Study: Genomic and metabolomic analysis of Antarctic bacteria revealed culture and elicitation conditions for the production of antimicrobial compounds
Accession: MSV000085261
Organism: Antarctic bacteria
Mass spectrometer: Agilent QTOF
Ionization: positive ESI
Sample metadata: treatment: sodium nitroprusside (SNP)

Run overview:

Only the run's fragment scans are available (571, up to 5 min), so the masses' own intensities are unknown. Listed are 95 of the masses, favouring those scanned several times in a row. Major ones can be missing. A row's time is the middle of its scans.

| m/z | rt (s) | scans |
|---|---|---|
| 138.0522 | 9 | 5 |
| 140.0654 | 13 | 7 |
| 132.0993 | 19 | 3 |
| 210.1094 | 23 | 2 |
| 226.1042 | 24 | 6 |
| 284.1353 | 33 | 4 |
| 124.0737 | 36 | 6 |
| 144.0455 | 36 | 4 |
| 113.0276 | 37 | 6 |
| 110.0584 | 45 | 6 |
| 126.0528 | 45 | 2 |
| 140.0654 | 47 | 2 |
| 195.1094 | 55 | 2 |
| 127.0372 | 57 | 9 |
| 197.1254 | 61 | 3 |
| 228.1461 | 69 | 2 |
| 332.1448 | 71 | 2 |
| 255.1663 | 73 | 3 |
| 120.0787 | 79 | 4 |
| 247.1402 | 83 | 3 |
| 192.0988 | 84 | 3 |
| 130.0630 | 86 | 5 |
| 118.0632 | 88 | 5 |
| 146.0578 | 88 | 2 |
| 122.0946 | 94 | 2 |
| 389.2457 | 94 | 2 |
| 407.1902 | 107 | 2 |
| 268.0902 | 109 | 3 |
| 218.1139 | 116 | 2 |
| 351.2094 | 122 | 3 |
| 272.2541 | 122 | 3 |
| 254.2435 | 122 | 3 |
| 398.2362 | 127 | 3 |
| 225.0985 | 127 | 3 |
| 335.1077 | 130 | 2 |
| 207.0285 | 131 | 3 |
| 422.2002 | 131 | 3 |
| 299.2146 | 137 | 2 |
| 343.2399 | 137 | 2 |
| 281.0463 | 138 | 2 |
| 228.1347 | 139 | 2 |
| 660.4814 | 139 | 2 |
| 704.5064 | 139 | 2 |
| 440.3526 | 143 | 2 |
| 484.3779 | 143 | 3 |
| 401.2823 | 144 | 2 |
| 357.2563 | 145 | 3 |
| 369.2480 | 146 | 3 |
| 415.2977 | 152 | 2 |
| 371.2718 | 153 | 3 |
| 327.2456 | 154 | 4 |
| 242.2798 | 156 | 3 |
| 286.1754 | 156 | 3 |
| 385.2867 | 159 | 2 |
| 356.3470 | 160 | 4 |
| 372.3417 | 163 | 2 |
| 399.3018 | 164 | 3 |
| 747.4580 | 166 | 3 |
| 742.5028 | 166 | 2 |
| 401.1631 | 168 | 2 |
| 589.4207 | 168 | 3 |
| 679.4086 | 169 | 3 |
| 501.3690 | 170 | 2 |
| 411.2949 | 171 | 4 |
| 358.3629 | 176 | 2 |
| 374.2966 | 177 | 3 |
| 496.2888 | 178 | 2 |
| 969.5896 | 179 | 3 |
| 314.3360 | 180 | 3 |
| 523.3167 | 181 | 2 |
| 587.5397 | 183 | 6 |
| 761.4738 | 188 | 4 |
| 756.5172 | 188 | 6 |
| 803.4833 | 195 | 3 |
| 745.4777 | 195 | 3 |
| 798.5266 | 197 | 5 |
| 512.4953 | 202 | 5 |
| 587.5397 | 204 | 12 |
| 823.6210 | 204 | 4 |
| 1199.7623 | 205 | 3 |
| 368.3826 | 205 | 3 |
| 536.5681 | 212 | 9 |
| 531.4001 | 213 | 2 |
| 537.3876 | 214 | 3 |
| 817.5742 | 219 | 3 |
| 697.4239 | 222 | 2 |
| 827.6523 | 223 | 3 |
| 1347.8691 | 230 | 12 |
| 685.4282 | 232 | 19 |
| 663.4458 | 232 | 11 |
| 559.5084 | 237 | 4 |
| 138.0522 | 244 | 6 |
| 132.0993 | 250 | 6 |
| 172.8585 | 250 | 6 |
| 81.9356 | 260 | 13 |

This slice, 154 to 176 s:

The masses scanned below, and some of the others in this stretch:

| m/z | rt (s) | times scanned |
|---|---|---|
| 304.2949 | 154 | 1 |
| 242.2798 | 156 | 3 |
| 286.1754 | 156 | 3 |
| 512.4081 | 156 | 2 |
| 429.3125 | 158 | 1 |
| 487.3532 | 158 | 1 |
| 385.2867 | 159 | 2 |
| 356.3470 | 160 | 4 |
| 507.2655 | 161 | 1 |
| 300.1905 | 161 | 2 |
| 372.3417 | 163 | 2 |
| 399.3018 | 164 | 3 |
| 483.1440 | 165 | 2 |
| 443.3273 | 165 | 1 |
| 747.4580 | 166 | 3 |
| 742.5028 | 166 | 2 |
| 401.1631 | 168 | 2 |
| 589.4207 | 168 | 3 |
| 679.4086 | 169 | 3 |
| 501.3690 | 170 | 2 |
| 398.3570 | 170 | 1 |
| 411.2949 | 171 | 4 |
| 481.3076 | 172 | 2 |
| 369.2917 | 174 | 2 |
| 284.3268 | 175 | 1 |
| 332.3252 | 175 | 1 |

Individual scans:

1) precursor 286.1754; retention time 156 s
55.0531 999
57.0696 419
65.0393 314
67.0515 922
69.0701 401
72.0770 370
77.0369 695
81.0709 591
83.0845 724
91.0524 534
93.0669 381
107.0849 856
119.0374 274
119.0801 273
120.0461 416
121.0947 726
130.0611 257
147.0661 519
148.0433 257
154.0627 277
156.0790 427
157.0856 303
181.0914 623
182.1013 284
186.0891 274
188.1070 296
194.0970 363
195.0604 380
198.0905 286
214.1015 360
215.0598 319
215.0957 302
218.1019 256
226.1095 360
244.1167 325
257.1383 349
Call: By mass alone: 119.0801 C4H11N2O2+, 83.0845 C6H11+, 81.0709 C6H9+, 69.0701 C5H9+, 65.0393 C5H5+, 57.0696 C4H9+, 55.0531 C4H7+.

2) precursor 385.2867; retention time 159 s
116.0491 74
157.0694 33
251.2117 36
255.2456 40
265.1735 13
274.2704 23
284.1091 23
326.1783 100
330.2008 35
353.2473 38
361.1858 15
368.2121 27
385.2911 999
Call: The ion is C20H42NaO5+. This ion alone may not settle the call.

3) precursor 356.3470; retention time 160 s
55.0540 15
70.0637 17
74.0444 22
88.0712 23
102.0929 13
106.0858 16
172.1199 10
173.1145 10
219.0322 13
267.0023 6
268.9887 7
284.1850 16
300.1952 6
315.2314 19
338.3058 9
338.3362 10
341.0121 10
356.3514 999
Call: Best ion formula, uncertain: C22H46NO2+. This scan alone may not settle the call.

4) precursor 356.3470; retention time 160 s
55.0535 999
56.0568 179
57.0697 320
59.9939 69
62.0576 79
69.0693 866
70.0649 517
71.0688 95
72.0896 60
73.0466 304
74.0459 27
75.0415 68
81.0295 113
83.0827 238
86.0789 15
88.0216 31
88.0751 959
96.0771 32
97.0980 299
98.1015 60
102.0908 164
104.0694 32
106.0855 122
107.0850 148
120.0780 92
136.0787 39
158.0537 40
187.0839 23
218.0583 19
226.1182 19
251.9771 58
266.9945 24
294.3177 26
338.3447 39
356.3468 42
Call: Tentatively n-oleyldiethanolamine, CCCCCCCCC=CCCCCCCCCN(CCO)CCO or a related isomer (C22H45NO2, [M+H]+). (p = 0.68).
Peaks:
107.0850 C8H11+
106.0855 C4H12NO2+
102.0908 C5H12NO+
88.0751 C4H10NO+
70.0649 C4H8N+
69.0693 C5H9+
57.0697 C4H9+
55.0535 C4H7+

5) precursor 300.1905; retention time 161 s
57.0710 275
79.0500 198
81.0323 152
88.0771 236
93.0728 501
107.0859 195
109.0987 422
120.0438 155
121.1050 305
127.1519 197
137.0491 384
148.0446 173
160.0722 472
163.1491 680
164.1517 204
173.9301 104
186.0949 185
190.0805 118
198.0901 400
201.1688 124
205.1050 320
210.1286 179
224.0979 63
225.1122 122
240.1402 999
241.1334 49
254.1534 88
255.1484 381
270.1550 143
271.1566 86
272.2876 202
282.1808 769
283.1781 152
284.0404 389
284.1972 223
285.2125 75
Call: Precursor loses H2O to 282.1808. By mass alone: 107.0859 C8H11+, 57.0710 C4H9+.

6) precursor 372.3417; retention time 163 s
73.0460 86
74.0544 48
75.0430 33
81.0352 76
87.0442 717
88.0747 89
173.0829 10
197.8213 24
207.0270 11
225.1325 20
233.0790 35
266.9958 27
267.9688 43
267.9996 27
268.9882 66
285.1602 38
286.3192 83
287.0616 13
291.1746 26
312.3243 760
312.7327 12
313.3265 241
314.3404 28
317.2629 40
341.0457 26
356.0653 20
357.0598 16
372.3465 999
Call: Best ion formula, uncertain: C22H46NO3+. This scan alone may not settle the call. (p = 0.74).
Structure candidates for C22H45NO3 [M+H]+, most likely first:
CCCCCCCCCCCCCCCCN(CCO)CCOC(C)=O (in silico), p=10%
something else, p=90%
Peaks:
372.3465 precursor
312.3243 C20H42NO+
88.0747 C4H10NO+
87.0442 C4H7O2+
75.0430 C3H7O2+

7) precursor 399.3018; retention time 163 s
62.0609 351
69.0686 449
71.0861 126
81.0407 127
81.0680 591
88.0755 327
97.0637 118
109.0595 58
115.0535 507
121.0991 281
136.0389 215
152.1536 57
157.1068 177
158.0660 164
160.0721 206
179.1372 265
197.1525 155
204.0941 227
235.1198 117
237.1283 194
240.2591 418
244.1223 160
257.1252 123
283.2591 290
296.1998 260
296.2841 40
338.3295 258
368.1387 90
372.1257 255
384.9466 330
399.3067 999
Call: By mass alone: 88.0755 C4H10NO+, 71.0861 C5H11+, 69.0686 C5H9+, 62.0609 C2H8NO+.

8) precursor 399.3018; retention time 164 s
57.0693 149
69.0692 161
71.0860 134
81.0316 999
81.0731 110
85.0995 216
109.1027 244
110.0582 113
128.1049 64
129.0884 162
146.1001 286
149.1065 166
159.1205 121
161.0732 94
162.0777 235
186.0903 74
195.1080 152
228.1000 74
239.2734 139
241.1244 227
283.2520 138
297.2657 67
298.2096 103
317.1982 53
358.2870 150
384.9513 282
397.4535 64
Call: By mass alone: 85.0995 C6H13+, 71.0860 C5H11+, 69.0692 C5H9+, 57.0693 C4H9+.

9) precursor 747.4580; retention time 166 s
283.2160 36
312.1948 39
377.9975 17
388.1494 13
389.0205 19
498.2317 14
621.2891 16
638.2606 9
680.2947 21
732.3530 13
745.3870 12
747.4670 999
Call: Best ion formula, uncertain: C40H68NaO11+. This scan alone may not settle the call.

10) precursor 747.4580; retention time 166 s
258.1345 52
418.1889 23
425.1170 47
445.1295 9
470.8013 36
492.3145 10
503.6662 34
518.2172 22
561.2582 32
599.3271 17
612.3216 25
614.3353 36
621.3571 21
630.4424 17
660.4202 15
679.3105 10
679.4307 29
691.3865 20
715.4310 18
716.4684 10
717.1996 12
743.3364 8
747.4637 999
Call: Best ion formula, uncertain: C40H68NaO11+. This scan alone may not settle the call.

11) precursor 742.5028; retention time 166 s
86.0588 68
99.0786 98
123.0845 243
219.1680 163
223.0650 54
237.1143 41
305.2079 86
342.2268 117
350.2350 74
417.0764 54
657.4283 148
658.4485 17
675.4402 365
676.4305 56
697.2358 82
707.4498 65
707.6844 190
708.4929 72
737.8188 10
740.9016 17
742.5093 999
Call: Best ion formula, uncertain: C40H72NO11+. This scan alone may not settle the call. (p = 0.83).
Peaks:
742.5093 precursor
675.4402 C39H63O9+
658.4485 C35H64NO10+
657.4283 C39H61O8+
350.2350 C20H32NO4+
342.2268 C18H32NO5+
305.2079 C19H29O3+
99.0786 C6H11O+

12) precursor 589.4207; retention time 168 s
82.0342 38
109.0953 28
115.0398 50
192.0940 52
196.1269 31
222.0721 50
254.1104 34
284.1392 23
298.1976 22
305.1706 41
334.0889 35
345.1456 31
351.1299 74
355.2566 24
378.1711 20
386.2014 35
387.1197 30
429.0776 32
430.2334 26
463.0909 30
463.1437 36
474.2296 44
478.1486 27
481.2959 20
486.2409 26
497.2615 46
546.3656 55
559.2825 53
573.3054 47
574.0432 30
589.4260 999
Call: Best ion formula, uncertain: C30H62NaO9+. This ion alone may not settle the call.

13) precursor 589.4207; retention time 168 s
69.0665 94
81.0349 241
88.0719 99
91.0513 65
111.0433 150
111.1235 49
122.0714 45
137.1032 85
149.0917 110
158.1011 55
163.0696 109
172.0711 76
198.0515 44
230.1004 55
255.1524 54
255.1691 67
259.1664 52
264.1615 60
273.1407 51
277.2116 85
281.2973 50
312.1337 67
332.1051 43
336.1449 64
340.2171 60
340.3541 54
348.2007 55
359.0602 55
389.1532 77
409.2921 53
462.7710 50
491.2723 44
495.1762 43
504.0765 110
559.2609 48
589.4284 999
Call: Best ion formula, uncertain: C30H62NaO9+. This ion alone may not settle the call.

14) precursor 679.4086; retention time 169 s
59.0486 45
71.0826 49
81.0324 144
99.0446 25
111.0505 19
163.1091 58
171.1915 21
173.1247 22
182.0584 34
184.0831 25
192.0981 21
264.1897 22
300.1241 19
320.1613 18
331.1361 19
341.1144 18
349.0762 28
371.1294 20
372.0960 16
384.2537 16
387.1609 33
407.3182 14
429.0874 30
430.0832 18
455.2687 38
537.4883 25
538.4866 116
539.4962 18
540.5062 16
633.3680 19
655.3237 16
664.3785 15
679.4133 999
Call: Best ion formula, uncertain: C39H60NaO8+. This ion alone may not settle the call.

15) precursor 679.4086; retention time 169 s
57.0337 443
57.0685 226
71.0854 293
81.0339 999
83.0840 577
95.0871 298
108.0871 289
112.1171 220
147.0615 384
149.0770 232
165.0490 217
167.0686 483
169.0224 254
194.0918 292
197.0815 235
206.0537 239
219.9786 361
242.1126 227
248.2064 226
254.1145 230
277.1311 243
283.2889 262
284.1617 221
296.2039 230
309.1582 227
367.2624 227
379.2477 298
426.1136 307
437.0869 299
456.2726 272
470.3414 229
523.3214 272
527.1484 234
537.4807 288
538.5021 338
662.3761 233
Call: Tentatively CC(C)(C)c1cc(CCC(=O)OCC(CO)(CO)COC(=O)CCc2cc(C(C)(C)C)c(O)c(C(C)(C)C)c2)cc(C(C)(C)C)c1O (C39H60O8, [M+Na]+). This ion alone may not settle the call. (p = 0.67).
Peaks:
197.0815 C10H13O4+
83.0840 C6H11+
81.0339 C5H5O+
71.0854 C5H11+
57.0685 C4H9+
57.0337 C3H5O+

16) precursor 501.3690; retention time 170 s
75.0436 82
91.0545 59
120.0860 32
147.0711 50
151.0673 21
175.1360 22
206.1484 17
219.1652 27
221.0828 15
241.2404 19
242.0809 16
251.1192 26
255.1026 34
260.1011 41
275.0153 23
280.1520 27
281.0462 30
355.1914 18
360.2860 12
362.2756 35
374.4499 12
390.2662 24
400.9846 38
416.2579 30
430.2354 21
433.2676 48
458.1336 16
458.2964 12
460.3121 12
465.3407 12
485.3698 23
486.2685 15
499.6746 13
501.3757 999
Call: By mass alone: 91.0545 C7H7+, 75.0436 C3H7O2+.

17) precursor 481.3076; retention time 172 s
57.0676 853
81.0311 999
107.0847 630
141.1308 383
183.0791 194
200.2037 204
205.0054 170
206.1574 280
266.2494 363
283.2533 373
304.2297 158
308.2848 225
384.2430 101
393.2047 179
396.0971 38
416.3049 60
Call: The ion is C25H46NaO7+. This scan alone may not settle the call. Much of the strong signal is not assigned to this ion.

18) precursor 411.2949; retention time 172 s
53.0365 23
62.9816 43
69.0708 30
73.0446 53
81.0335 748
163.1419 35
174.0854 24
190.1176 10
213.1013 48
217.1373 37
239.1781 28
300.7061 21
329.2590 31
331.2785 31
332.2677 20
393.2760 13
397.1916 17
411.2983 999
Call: Ranked ion formulas (unconfirmed): C21H39N4O4+ 0.15.

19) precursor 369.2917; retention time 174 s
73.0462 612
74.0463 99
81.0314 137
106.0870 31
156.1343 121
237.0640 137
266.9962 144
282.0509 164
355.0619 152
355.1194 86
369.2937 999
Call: Likely siloxane background ion. This scan alone may not settle the call. (p = 0.93)

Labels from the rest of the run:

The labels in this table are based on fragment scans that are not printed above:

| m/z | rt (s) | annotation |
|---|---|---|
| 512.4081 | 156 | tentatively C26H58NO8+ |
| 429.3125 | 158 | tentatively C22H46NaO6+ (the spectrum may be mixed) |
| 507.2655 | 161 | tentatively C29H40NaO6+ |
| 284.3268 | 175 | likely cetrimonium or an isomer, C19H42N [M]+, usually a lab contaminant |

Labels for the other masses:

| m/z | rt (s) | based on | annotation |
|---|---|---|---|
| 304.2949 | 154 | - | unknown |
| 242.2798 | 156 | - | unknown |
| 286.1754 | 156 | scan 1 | unknown |
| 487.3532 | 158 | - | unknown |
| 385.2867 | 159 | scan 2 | probably C20H42NaO5+ |
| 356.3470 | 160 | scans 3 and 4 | tentatively n-oleyldiethanolamine or an isomer, C22H45NO2 [M+H]+, usually a lab contaminant |
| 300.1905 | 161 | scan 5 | unknown |
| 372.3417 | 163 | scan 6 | tentatively C22H46NO3+ |
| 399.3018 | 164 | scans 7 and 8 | unknown |
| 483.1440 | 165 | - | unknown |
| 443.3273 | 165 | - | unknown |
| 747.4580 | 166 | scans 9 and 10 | tentatively C40H68NaO11+ |
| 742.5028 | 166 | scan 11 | tentatively C40H72NO11+ |
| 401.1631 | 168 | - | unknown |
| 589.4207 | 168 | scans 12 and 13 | tentatively C30H62NaO9+ |
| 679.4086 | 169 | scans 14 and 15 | tentatively CC(C)(C)c1cc(CCC(=O)OCC(CO)(CO)COC(=O)CCc2cc(C(C)(C)C)c(O)c(C(C)(C)C)c2)cc(C(C)(C)C)c1O, C39H60O8 [M+Na]+, usually a lab contaminant |
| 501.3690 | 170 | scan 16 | unknown |
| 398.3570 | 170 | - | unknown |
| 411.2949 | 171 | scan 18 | unknown |
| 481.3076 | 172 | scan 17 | probably C25H46NaO7+ (the spectrum may be mixed) |
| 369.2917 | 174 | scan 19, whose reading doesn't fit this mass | unknown |
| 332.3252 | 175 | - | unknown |